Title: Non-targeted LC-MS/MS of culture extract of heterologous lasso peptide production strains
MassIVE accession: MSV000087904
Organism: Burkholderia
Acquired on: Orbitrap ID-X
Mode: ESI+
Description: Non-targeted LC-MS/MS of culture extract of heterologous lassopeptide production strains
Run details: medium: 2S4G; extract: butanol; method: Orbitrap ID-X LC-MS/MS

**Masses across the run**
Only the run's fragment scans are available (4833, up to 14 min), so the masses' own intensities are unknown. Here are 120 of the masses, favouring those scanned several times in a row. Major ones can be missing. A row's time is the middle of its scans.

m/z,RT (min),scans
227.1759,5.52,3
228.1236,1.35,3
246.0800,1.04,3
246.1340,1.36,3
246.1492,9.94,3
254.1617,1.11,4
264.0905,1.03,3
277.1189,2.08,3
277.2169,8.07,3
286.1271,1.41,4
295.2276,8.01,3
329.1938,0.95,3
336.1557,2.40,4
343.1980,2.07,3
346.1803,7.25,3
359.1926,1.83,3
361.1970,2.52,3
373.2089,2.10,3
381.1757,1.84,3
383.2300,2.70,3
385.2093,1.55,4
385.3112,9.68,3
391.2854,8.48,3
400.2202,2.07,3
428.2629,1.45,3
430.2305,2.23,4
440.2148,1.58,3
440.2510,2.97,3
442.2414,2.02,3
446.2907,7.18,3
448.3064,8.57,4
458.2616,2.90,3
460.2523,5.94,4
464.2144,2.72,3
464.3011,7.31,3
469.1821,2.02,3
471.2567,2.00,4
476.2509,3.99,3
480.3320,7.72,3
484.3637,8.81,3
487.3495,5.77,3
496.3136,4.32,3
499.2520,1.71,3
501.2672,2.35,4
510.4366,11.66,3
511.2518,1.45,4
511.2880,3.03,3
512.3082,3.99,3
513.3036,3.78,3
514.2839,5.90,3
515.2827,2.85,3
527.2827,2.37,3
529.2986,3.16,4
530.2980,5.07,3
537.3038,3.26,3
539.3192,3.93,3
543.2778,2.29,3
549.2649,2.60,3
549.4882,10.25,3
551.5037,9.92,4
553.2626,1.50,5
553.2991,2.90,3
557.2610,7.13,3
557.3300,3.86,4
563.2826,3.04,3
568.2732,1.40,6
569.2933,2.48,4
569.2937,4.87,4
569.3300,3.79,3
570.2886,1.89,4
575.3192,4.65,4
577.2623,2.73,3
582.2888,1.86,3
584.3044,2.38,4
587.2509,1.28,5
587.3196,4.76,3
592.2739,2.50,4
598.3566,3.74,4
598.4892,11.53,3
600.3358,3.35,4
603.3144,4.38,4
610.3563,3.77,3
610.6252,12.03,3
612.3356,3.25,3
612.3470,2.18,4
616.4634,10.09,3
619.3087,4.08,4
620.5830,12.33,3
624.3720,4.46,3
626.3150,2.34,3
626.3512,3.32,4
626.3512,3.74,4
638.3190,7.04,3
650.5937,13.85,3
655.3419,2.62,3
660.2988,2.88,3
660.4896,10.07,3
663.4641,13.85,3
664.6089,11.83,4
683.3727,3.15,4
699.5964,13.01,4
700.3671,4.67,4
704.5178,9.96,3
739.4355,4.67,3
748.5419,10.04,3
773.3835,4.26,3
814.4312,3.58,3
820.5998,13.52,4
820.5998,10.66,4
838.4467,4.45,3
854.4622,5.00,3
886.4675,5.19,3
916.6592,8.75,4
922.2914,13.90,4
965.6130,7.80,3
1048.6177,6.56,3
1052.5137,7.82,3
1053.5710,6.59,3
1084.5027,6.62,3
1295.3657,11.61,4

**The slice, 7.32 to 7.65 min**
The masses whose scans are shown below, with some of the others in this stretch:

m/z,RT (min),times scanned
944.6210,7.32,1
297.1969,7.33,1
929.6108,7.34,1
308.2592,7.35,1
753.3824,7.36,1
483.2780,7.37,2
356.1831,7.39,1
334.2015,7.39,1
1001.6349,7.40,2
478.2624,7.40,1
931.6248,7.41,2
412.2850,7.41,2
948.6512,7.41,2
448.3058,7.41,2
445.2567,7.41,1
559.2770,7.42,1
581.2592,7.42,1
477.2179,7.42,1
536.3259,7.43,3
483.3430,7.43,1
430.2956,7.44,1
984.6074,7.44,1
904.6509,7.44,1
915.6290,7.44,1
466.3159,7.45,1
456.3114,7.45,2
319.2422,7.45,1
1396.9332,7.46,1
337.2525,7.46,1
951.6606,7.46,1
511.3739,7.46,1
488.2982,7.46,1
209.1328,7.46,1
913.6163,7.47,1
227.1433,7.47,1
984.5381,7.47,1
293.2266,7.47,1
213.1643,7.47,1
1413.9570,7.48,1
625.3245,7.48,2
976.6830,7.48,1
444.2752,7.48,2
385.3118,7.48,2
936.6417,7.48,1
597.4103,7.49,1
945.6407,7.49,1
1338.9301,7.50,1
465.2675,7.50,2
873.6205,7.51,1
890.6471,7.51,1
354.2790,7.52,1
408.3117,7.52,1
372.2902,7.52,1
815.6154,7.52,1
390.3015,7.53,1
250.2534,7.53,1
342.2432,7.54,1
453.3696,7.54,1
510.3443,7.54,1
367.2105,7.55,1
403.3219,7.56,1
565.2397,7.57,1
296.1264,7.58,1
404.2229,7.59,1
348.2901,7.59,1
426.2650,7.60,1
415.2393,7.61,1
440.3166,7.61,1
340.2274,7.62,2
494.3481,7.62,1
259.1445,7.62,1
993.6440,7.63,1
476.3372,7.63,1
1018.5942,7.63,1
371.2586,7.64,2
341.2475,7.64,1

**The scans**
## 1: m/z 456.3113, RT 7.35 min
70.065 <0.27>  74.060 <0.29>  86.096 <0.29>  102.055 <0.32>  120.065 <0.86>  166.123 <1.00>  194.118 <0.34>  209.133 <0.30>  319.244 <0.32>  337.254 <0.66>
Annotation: Candidate ion formulas, none certain: C28H42NO4+, score 0.90. If C28H42NO4+: fragments: 337.254 C24H33O+, 209.133 C16H17+, 194.118 C11H16NO2+, 166.123 C10H16NO+, 120.065 C4H10NO3+, 102.055 C4H8NO2+, 86.096 C5H12N+, 74.060 C3H8NO+, 70.065 C4H8N+. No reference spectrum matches. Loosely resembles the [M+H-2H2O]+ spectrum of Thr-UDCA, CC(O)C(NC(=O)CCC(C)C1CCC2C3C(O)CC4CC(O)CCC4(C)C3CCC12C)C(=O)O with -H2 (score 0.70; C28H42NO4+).

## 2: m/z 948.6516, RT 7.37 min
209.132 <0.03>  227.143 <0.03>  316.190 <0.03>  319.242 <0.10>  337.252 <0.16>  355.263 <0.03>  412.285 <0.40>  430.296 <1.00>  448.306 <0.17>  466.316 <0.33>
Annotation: [2M+NH4]+ of C26H43NO6; best candidate, uncertain: glycocholic acid, CC(CCC(=O)NCC(=O)O)C1CCC2C3C(O)CC4CC(O)CCC4(C)C3CC(O)C12C. This ion alone may not settle the call.
Peak assignments: 319.242 = C24H31+ | 337.252 = C24H33O+ | 412.285 = C26H38NO3+ | 430.296 = C26H40NO4+ | 448.306 = C26H42NO5+ | 466.316 = C26H44NO6+

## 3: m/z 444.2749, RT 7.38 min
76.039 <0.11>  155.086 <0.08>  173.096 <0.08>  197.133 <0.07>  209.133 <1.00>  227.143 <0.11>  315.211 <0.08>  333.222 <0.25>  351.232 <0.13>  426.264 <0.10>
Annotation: Ion formula C26H38NO5+; adduct and structure open. Likely class: Steroids and steroid derivatives.
Peak assignments: 76.039 = C2H6NO2+ | 155.086 = C12H11+ | 173.096 = C12H13O+ | 197.133 = C15H17+ | 209.133 = C16H17+ | 227.143 = C16H19O+ | 315.211 = C24H27+ | 333.222 = C24H29O+ | 351.232 = C24H31O2+ (loss of C2H7NO3) | 426.264 = C26H36NO4+ (loss of H2O)

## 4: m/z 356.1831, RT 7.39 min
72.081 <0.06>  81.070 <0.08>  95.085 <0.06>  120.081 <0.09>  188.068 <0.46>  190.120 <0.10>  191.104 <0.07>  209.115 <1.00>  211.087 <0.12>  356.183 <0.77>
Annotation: Best ion formula, uncertain: C19H27NNaO4+.
Peak assignments: 72.081 = C4H10N+ | 81.070 = C6H9+ | 95.085 = C7H11+ | 120.081 = C8H10N+ | 188.068 = C9H11NNaO2+ | 190.120 = C10H17NNaO+ | 191.104 = C10H16NaO2+ | 209.115 = C10H18NaO3+ | 356.183 = precursor

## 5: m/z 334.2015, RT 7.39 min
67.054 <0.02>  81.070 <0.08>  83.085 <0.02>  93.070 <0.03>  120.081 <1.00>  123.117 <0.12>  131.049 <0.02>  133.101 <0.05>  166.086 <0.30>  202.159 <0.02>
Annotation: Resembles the [M+H]+ spectrum of 3-hydroxynonanoyl phenylalanine (CCCCCCC(O)CC(=O)NC(Cc1ccccc1)C(=O)O, m/z 322.2013); the precursor differs by +C. So [M+H]+ of C19H27NO4. The scaffold is a hypothesis.
Peak assignments: 67.054 = C5H7+ | 81.070 = C6H9+ | 93.070 = C7H9+ | 120.081 = C8H10N+ | 123.117 = C9H15+ | 131.049 = C9H7O+ | 133.101 = C10H13+ | 166.086 = C9H12NO2+

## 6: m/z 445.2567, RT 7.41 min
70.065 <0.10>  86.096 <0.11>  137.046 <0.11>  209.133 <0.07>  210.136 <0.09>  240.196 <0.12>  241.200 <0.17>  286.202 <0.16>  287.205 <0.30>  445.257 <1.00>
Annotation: Fragments with one fitting formula: 137.046 C5H5N4O+, 86.096 C5H12N+, 70.065 C4H8N+. Formula: undetermined. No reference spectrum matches.

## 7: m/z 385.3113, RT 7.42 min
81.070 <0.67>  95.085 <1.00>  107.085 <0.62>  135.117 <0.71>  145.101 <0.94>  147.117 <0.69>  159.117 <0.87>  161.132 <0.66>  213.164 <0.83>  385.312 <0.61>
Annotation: Ion formula C26H41O2+; adduct and structure open. Likely class: Steroids and steroid derivatives.
Peak assignments: 81.070 = C6H9+ | 95.085 = C7H11+ | 107.085 = C8H11+ | 135.117 = C10H15+ | 145.101 = C11H13+ | 147.117 = C11H15+ | 159.117 = C12H15+ | 161.132 = C12H17+ | 213.164 = C16H21+ | 385.312 = precursor

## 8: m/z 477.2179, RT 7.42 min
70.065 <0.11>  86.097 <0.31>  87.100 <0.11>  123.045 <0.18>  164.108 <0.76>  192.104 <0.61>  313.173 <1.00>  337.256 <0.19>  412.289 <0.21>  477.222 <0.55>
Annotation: Fragments with one fitting formula: 86.097 C5H12N+, 70.065 C4H8N+. Formula: undetermined. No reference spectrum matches.

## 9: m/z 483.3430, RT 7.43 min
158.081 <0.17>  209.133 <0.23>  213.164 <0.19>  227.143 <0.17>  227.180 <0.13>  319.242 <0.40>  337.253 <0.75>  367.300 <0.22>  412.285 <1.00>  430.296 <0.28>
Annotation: Elutes with scan 2, and the two masses fit one molecule, C26H43NO6, as [2M+NH4]+ there and [M+NH4]+ here. Formula C26H43NO6, ion [M+NH4]+. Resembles glycocholic acid (CC(CCC(O)=NCC(=O)O)C1CCC2C3C(O)CC4CC(O)CCC4(C)C3CC(O)C12C) but not peak for peak; possibly an isomer.
Peak assignments: 158.081 = C7H12NO3+ | 209.133 = C16H17+ | 213.164 = C16H21+ | 227.143 = C16H19O+ | 227.180 = C17H23+ | 319.242 = C24H31+ | 337.253 = C24H33O+ | 412.285 = C26H38NO3+ | 430.296 = C26H40NO4+ (loss of 2 H2O + NH3)

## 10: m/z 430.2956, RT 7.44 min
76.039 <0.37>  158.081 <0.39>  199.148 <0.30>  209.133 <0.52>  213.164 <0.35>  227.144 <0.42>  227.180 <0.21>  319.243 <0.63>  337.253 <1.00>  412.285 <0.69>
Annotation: Ion formula C26H40NO4+; adduct and structure open. Likely class: Steroids and steroid derivatives.
Peak assignments: 76.039 = C2H6NO2+ | 158.081 = C7H12NO3+ | 199.148 = C15H19+ | 209.133 = C16H17+ | 213.164 = C16H21+ | 227.144 = C16H19O+ | 227.180 = C17H23+ | 319.243 = C24H31+ | 337.253 = C24H33O+ (loss of C2H7NO3) | 412.285 = C26H38NO3+ (loss of H2O)

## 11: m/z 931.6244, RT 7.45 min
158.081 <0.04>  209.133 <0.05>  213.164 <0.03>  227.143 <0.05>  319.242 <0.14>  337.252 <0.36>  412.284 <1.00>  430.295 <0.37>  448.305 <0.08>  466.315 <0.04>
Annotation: Appears at about the same time as scan 2, and the two masses fit one molecule, C26H43NO6, as [2M+NH4]+ there and [2M+H]+ here. The ion is then C52H87N2O12+.
Peak assignments: 209.133 = C16H17+ | 227.143 = C16H19O+ | 319.242 = C24H31+ | 337.252 = C24H33O+ | 412.284 = C26H38NO3+ | 430.295 = C26H40NO4+ | 448.305 = C26H42NO5+ | 466.315 = C26H44NO6+

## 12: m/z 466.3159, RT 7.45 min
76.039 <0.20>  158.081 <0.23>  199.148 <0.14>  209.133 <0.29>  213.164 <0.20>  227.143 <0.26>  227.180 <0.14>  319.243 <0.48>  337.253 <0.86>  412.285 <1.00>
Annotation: Elutes with scan 2, and together they fit one molecule, C26H43NO6, as [2M+NH4]+ there and [M+H]+ here. glycocholic acid, C26H43NO6, [M+H]+, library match (level 2). SMILES CC(CCC(O)=NCC(=O)O)C1CCC2C3C(O)CC4CC(O)CCC4(C)C3CC(O)C12C Regioisomers cannot be ruled out by MS2. Class: Lipids and lipid-like molecules > Steroids and steroid derivatives.
Peak assignments: 76.039 = C2H6NO2+ | 158.081 = C7H12NO3+ | 199.148 = C15H19+ | 209.133 = C16H17+ | 213.164 = C16H21+ | 227.143 = C16H19O+ | 227.180 = C17H23+ | 319.243 = C24H31+ | 337.253 = C24H33O+ | 412.285 = C26H38NO3+ (loss of 3 H2O)

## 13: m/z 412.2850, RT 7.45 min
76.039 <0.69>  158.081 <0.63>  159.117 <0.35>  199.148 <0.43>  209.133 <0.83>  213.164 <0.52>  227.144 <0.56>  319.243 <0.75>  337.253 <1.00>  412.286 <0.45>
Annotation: Ion formula C26H38NO3+; adduct and structure open. Likely class: Steroids and steroid derivatives. Possibly formed in the source.
Peak assignments: 76.039 = C2H6NO2+ | 158.081 = C7H12NO3+ | 159.117 = C12H15+ | 199.148 = C15H19+ | 209.133 = C16H17+ | 213.164 = C16H21+ | 227.144 = C16H19O+ | 319.243 = C24H31+ (loss of C2H7NO3) | 337.253 = C24H33O+ (loss of C2H5NO2) | 412.286 = precursor

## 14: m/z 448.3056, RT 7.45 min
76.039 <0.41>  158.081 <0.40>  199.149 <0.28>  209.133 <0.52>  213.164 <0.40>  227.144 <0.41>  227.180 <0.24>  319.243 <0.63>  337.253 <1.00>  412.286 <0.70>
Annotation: Elutes with scan 12, and together they fit one molecule, C26H43NO6, as [M+H]+ there and [M+H-H2O]+ here. That would make the ion C26H42NO5+.
Peak assignments: 76.039 = C2H6NO2+ | 158.081 = C7H12NO3+ | 199.149 = C15H19+ | 209.133 = C16H17+ | 213.164 = C16H21+ | 227.144 = C16H19O+ | 227.180 = C17H23+ | 319.243 = C24H31+ | 337.253 = C24H33O+ | 412.286 = C26H38NO3+ (loss of 2 H2O)

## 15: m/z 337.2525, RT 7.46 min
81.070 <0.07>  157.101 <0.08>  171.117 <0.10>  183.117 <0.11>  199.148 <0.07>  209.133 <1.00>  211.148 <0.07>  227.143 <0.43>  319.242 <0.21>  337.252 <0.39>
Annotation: Best ion formula, uncertain: C24H33O+. Possibly formed in the source.
Peak assignments: 81.070 = C6H9+ | 157.101 = C12H13+ | 171.117 = C13H15+ | 183.117 = C14H15+ | 199.148 = C15H19+ | 209.133 = C16H17+ | 211.148 = C16H19+ | 227.143 = C16H19O+ | 319.242 = C24H31+ (loss of H2O) | 337.252 = precursor

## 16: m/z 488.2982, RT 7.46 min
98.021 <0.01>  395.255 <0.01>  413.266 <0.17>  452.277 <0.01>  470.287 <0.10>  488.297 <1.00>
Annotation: Elutes with scan 12, and together they fit one molecule, C26H43NO6, as [M+H]+ there and [M+Na]+ here. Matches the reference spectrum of glycocholic acid. Formula C26H43NO6, ion [M+Na]+, structure C12CC(O)C3(C)C(C(C)CCC(O)=NCC(=O)O)CCC3C1C(O)CC1CC(O)CCC12C. (Steroids and steroid derivatives).
Peak assignments: 98.021 = C2H5NNaO2+ | 395.255 = C24H36NaO3+ (loss of C2H7NO3) | 413.266 = C24H38NaO4+ (loss of C2H5NO2) | 470.287 = C26H41NNaO5+ (loss of H2O) | 488.297 = precursor

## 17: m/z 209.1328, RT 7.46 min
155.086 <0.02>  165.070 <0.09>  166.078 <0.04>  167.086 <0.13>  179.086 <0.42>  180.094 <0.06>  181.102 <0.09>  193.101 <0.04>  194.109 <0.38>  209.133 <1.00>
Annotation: Ion formula C16H17+; adduct and structure open. Possibly formed in the source.
Peak assignments: 155.086 = C12H11+ (loss of C4H6) | 165.070 = C13H9+ (loss of C3H8) | 167.086 = C13H11+ (loss of C3H6) | 179.086 = C14H11+ (loss of C2H6) | 180.094 = C14H12+• | 181.102 = C14H13+ (loss of C2H4) | 193.101 = C15H13+ (loss of CH4) | 194.109 = C15H14+• | 209.133 = precursor

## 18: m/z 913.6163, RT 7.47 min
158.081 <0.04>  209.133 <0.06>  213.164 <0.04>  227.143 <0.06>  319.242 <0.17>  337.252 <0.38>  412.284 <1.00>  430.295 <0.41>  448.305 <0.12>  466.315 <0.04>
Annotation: Ion formula C52H85N2O11+; adduct and structure open.
Peak assignments: 158.081 = C7H12NO3+ | 209.133 = C16H17+ | 227.143 = C16H19O+ | 319.242 = C24H31+ | 337.252 = C24H33O+ | 412.284 = C26H38NO3+ | 430.295 = C26H40NO4+ | 448.305 = C26H42NO5+ | 466.315 = C26H44NO6+

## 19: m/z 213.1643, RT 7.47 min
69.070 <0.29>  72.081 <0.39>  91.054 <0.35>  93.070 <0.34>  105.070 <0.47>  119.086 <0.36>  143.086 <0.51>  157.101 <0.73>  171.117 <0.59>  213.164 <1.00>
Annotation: Losses from the precursor: C3H6 to 171.117, C4H8 to 157.101. Fragments with one fitting formula: 171.117 C13H15+, 157.101 C12H13+, 143.086 C11H11+, 119.086 C9H11+, 105.070 C8H9+, 93.070 C7H9+, 91.054 C7H7+, 69.070 C5H9+. Formula: undetermined. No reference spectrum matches.

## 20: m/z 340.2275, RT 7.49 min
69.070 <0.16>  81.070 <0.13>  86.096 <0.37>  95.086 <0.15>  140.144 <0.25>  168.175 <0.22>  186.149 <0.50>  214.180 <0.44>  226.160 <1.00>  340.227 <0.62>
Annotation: Ion formula C22H30NO2+; adduct and structure open.
Peak assignments: 69.070 = C5H9+ | 81.070 = C6H9+ | 86.096 = C5H12N+ | 95.086 = C7H11+ | 140.144 = C9H18N+ | 168.175 = C11H22N+ | 186.149 = C10H20NO2+ | 214.180 = C12H24NO2+ | 226.160 = C16H20N+ | 340.227 = precursor

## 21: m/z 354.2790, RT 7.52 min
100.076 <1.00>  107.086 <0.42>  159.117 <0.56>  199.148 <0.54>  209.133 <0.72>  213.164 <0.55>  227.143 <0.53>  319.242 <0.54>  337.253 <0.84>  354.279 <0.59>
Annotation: Ion formula C24H36NO+; adduct and structure open. Likely class: Steroids and steroid derivatives.
Peak assignments: 100.076 = C5H10NO+ | 107.086 = C8H11+ | 159.117 = C12H15+ | 199.148 = C15H19+ | 209.133 = C16H17+ | 213.164 = C16H21+ | 227.143 = C16H19O+ | 319.242 = C24H31+ (loss of H2O + NH3) | 337.253 = C24H33O+ (loss of NH3) | 354.279 = precursor

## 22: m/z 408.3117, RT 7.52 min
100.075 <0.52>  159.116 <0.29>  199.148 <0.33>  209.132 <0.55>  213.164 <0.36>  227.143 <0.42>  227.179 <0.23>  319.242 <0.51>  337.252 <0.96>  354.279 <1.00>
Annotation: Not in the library, but it fragments like glycocholic acid (CC(CCC(O)=NCC(=O)O)C1CCC2C3C(O)CC4CC(O)CCC4(C)C3CC(O)C12C) offset by -58.0055 = -C2H2O2. Likely C24H41NO4, observed as [M+H]+. The link is tentative.
Peak assignments: 100.075 = C5H10NO+ | 159.116 = C12H15+ | 199.148 = C15H19+ | 209.132 = C16H17+ | 213.164 = C16H21+ | 319.242 = C24H31+ | 337.252 = C24H33O+ | 354.279 = C24H36NO+ (loss of 3 H2O)

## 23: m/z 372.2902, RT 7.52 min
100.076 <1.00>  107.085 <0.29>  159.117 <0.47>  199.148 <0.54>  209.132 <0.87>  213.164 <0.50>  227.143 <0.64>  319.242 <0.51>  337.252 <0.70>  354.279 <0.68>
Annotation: Elutes with scan 22, and together they fit one molecule, C24H41NO4, as [M+H]+ there and [M+H-2H2O]+ here. That would make the ion C24H38NO2+.
Peak assignments: 100.076 = C5H10NO+ | 107.085 = C8H11+ | 159.117 = C12H15+ | 199.148 = C15H19+ | 213.164 = C16H21+ | 227.143 = C16H19O+ | 319.242 = C24H31+ (loss of 2 H2O + NH3) | 337.252 = C24H33O+ (loss of H2O + NH3) | 354.279 = C24H36NO+ (loss of H2O)

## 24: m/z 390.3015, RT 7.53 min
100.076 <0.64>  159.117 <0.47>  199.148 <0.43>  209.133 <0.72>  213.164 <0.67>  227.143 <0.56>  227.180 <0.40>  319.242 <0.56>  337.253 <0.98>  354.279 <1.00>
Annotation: Elutes with scan 22, and the two masses fit one molecule, C24H41NO4, as [M+H]+ there and [M+H-H2O]+ here. The ion is then C24H40NO3+.
Peak assignments: 100.076 = C5H10NO+ | 159.117 = C12H15+ | 199.148 = C15H19+ | 209.133 = C16H17+ | 213.164 = C16H21+ | 227.180 = C17H23+ | 319.242 = C24H31+ | 337.253 = C24H33O+ (loss of 2 H2O + NH3) | 354.279 = C24H36NO+ (loss of 2 H2O)

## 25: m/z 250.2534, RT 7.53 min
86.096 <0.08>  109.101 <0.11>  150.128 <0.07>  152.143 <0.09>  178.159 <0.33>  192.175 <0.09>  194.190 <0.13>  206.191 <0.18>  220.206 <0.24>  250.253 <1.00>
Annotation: Ion formula C17H32N+; adduct and structure open.
Peak assignments: 86.096 = C5H12N+ | 109.101 = C8H13+ | 150.128 = C10H16N+ | 152.143 = C10H18N+ (loss of C7H14) | 178.159 = C12H20N+ (loss of C5H12) | 192.175 = C13H22N+ (loss of C4H10) | 194.190 = C13H24N+ (loss of C4H8) | 206.191 = C14H24N+ (loss of C3H8) | 220.206 = C15H26N+ (loss of C2H6) | 250.253 = precursor

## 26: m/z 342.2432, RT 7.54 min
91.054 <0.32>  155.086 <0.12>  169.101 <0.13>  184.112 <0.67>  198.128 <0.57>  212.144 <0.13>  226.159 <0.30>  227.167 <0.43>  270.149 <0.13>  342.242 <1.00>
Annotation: Ion formula C22H32NO2+; adduct and structure open.
Peak assignments: 91.054 = C7H7+ | 155.086 = C12H11+ | 169.101 = C13H13+ | 184.112 = C13H14N+ | 198.128 = C14H16N+ | 212.144 = C15H18N+ | 226.159 = C16H20N+ | 227.167 = C16H21N+• | 270.149 = C17H20NO2+ (loss of C5H12) | 342.242 = precursor

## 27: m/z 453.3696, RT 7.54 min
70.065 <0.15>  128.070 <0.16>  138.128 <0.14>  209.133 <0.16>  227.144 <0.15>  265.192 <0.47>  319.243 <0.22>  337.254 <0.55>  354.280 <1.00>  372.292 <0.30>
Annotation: Best ion formula, uncertain: C26H49N2O4+.
Peak assignments: 70.065 = C4H8N+ | 128.070 = C6H10NO2+ | 138.128 = C9H16N+ | 209.133 = C16H17+ | 227.144 = C16H19O+ | 265.192 = C15H25N2O2+ | 354.280 = C24H36NO+

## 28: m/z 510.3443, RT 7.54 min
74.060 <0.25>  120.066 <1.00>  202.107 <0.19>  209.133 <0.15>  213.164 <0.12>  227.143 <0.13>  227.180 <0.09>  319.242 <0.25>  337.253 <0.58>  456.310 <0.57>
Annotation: Putatively Thr-CA (C28H47NO7, [M+H]+): CC(O)C(NC(=O)CCC(C)C1CCC2C3C(O)CC4CC(O)CCC4(C)C3CC(O)C12C)C(=O)O Isomers are not excluded.
Peak assignments: 120.066 = C4H10NO3+ | 202.107 = C9H16NO4+ | 209.133 = C16H17+ | 213.164 = C16H21+ | 227.143 = C16H19O+ | 227.180 = C17H23+ | 456.310 = C28H42NO4+ (loss of 3 H2O)

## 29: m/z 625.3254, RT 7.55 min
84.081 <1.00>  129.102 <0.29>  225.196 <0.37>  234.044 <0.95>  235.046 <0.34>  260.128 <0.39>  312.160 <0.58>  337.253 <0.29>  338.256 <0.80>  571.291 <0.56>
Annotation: Fragments with one fitting formula: 129.102 C6H13N2O+, 84.081 C5H10N+. Formula: undetermined. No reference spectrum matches.

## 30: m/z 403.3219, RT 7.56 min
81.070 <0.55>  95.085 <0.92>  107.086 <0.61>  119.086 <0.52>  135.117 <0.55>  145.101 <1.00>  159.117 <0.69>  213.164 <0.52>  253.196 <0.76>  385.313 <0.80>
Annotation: Ion formula C26H43O3+; adduct and structure open. Likely class: Steroids and steroid derivatives.
Peak assignments: 81.070 = C6H9+ | 95.085 = C7H11+ | 107.086 = C8H11+ | 119.086 = C9H11+ | 135.117 = C10H15+ | 145.101 = C11H13+ | 159.117 = C12H15+ | 213.164 = C16H21+

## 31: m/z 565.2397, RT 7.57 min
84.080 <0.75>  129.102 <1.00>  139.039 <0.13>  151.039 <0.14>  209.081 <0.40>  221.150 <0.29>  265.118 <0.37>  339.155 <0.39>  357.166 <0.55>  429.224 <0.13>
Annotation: Likely formula C27H36N2O11 ([M+H]+, ion C27H37N2O11+). Likely class: Benzene and substituted derivatives.
Peak assignments: 84.080 = C5H10N+ | 129.102 = C6H13N2O+ | 139.039 = C7H7O3+ | 151.039 = C8H7O3+ | 209.081 = C11H13O4+ | 221.150 = C9H21N2O4+ | 265.118 = C13H17N2O4+ | 339.155 = C16H23N2O6+ | 357.166 = C16H25N2O7+ | 429.224 = C20H33N2O8+

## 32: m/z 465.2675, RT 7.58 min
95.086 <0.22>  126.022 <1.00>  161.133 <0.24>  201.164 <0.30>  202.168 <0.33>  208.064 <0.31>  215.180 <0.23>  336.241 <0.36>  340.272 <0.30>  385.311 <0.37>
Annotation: Likely formula C26H44O7S ([M+H-2H2O]+, ion C26H41O5S+). Likely class: Steroids and steroid derivatives.
Ranked candidates for C26H44O7S [M+H-2H2O]+: CC(CCC(=O)OCCS(=O)(=O)O)C1CCC2C3C(O)CC4CC(O)CCC4(C)C3CCC12C (in silico), p=14% | CCOC(=O)CCC(C)C1CCC2C3C(O)CC4CC(OS(=O)(=O)O)CCC4(C)C3CCC12C (in silico), p=5% | CCC1C(O)C2C3CCC(C(C)CCC(=O)OS(=O)(=O)O)C3(C)CCC2C2(C)CCC(O)CC12, p=3% | other, p=78%
Peak assignments: 95.086 = C7H11+ | 161.133 = C12H17+ | 201.164 = C15H21+ | 215.180 = C16H23+ | 385.311 = C26H41O2+ (loss of SO3)

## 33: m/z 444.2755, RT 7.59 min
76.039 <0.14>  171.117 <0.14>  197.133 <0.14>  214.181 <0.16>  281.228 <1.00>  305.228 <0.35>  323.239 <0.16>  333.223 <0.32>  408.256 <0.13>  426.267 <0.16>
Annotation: Best ion formula, uncertain: C26H38NO5+.

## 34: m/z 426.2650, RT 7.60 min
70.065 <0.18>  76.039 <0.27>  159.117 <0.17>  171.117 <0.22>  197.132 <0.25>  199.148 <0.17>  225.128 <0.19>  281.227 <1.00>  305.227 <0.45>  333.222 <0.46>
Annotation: Best ion formula, uncertain: C26H36NO4+.
Peak assignments: 70.065 = C4H8N+ | 76.039 = C2H6NO2+ | 159.117 = C12H15+ | 171.117 = C13H15+ | 197.132 = C15H17+ | 199.148 = C15H19+ | 225.128 = C16H17O+ | 281.227 = C21H29+ | 305.227 = C23H29+ | 333.222 = C24H29O+ (loss of C2H7NO3)

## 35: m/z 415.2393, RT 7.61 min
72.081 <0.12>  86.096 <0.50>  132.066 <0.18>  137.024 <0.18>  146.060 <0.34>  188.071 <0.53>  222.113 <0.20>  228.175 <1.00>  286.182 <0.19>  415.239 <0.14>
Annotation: Fragments with one fitting formula: 132.066 C5H10NO3+, 86.096 C5H12N+, 72.081 C4H10N+. Candidate ion formulas, none certain: C24H32FN2O3+, score 0.20. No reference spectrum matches.

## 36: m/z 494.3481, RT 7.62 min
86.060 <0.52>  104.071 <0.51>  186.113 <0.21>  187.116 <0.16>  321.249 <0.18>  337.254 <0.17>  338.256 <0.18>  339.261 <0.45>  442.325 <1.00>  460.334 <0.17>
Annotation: Best ion formula, uncertain: C28H48NO6+.

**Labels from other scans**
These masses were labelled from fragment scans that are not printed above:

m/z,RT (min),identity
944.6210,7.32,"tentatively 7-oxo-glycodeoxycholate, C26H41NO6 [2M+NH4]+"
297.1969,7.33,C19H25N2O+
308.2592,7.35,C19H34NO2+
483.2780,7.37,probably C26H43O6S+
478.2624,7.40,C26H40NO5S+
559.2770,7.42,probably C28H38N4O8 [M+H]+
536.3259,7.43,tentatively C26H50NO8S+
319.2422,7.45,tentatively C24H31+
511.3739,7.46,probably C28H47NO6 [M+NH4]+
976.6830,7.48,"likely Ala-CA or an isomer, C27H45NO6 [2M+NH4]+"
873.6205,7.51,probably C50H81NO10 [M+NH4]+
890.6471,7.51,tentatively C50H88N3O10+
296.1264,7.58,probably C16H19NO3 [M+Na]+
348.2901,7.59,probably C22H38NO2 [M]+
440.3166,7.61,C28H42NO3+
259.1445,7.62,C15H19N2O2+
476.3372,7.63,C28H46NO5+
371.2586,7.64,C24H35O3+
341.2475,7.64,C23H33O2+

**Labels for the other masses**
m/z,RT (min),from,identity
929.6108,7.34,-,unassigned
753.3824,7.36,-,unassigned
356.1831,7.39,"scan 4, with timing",probably [M+Na]+ of the molecule that gives 334.2015 (C19H27NO4)
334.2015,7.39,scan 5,probably C19H27NO4 [M+H]+
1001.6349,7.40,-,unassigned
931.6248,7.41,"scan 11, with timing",probably [2M+H]+ of the molecule that gives 466.3159 (putatively glycocholic acid)
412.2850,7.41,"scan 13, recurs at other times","C26H38NO3+ (perhaps background, or a peak's tail)"
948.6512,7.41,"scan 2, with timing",probably [2M+NH4]+ of the molecule that gives 466.3159 (putatively glycocholic acid)
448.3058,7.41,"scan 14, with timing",probably [M+H-H2O]+ of the molecule that gives 466.3159 (putatively glycocholic acid)
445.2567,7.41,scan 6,unassigned
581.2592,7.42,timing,probably [M+Na]+ of the molecule that gives 559.2770 (C28H38N4O8)
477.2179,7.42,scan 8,unassigned
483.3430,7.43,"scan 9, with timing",probably [M+NH4]+ of the molecule that gives 466.3159 (putatively glycocholic acid)
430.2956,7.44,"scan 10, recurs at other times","C26H40NO4+ (perhaps background, or a peak's tail)"
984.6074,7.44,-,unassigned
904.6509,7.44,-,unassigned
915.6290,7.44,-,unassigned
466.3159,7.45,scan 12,"putatively glycocholic acid, C26H43NO6 [M+H]+"
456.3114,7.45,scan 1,unassigned
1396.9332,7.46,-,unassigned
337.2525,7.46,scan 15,tentatively C24H33O+
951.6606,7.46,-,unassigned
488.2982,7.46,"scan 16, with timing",probably [M+Na]+ of the molecule that gives 466.3159 (putatively glycocholic acid)
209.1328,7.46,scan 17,C16H17+
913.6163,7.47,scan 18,C52H85N2O11+
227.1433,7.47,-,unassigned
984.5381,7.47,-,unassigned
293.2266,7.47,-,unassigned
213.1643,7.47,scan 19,unassigned
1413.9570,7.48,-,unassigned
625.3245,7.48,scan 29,unassigned
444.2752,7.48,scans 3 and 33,C26H38NO5+
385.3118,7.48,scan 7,C26H41O2+
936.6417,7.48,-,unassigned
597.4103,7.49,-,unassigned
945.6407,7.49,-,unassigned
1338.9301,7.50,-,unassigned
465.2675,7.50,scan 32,probably C26H44O7S [M+H-2H2O]+
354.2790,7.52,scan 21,C24H36NO+
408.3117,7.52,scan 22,probably C24H41NO4 [M+H]+
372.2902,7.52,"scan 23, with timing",probably [M+H-2H2O]+ of the molecule that gives 408.3117 (C24H41NO4)
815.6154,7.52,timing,probably [2M+H]+ of the molecule that gives 408.3117 (C24H41NO4)
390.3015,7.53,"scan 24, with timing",probably [M+H-H2O]+ of the molecule that gives 408.3117 (C24H41NO4)
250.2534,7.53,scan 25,C17H32N+
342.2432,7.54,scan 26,C22H32NO2+
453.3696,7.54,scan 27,tentatively C26H49N2O4+
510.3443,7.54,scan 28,"putatively Thr-CA, C28H47NO7 [M+H]+"
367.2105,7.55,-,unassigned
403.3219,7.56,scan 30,C26H43O3+
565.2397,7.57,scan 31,probably C27H36N2O11 [M+H]+
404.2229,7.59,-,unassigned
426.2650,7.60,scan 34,tentatively C26H36NO4+
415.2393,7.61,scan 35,unassigned
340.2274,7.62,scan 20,C22H30NO2+
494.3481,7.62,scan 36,tentatively C28H48NO6+
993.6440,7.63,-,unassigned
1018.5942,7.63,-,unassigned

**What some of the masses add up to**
- At 7.39 min, 2 masses probably come from one molecule, C19H27NO4: 334.2015 [M+H]+ and 356.1831 [M+Na]+.
- At 7.42 min, 2 masses probably come from one molecule, C28H38N4O8: 559.2770 [M+H]+ and 581.2592 [M+Na]+.
- At 7.45 min, 6 masses probably come from one molecule, putatively glycocholic acid (C26H43NO6): 466.3159 [M+H]+, 488.2982 [M+Na]+, 483.3430 [M+NH4]+, 448.3058 [M+H-H2O]+, 931.6248 [2M+H]+ and 948.6512 [2M+NH4]+.
- At 7.52 min, 4 masses probably come from one molecule, C24H41NO4: 408.3117 [M+H]+, 390.3015 [M+H-H2O]+, 372.2902 [M+H-2H2O]+ and 815.6154 [2M+H]+.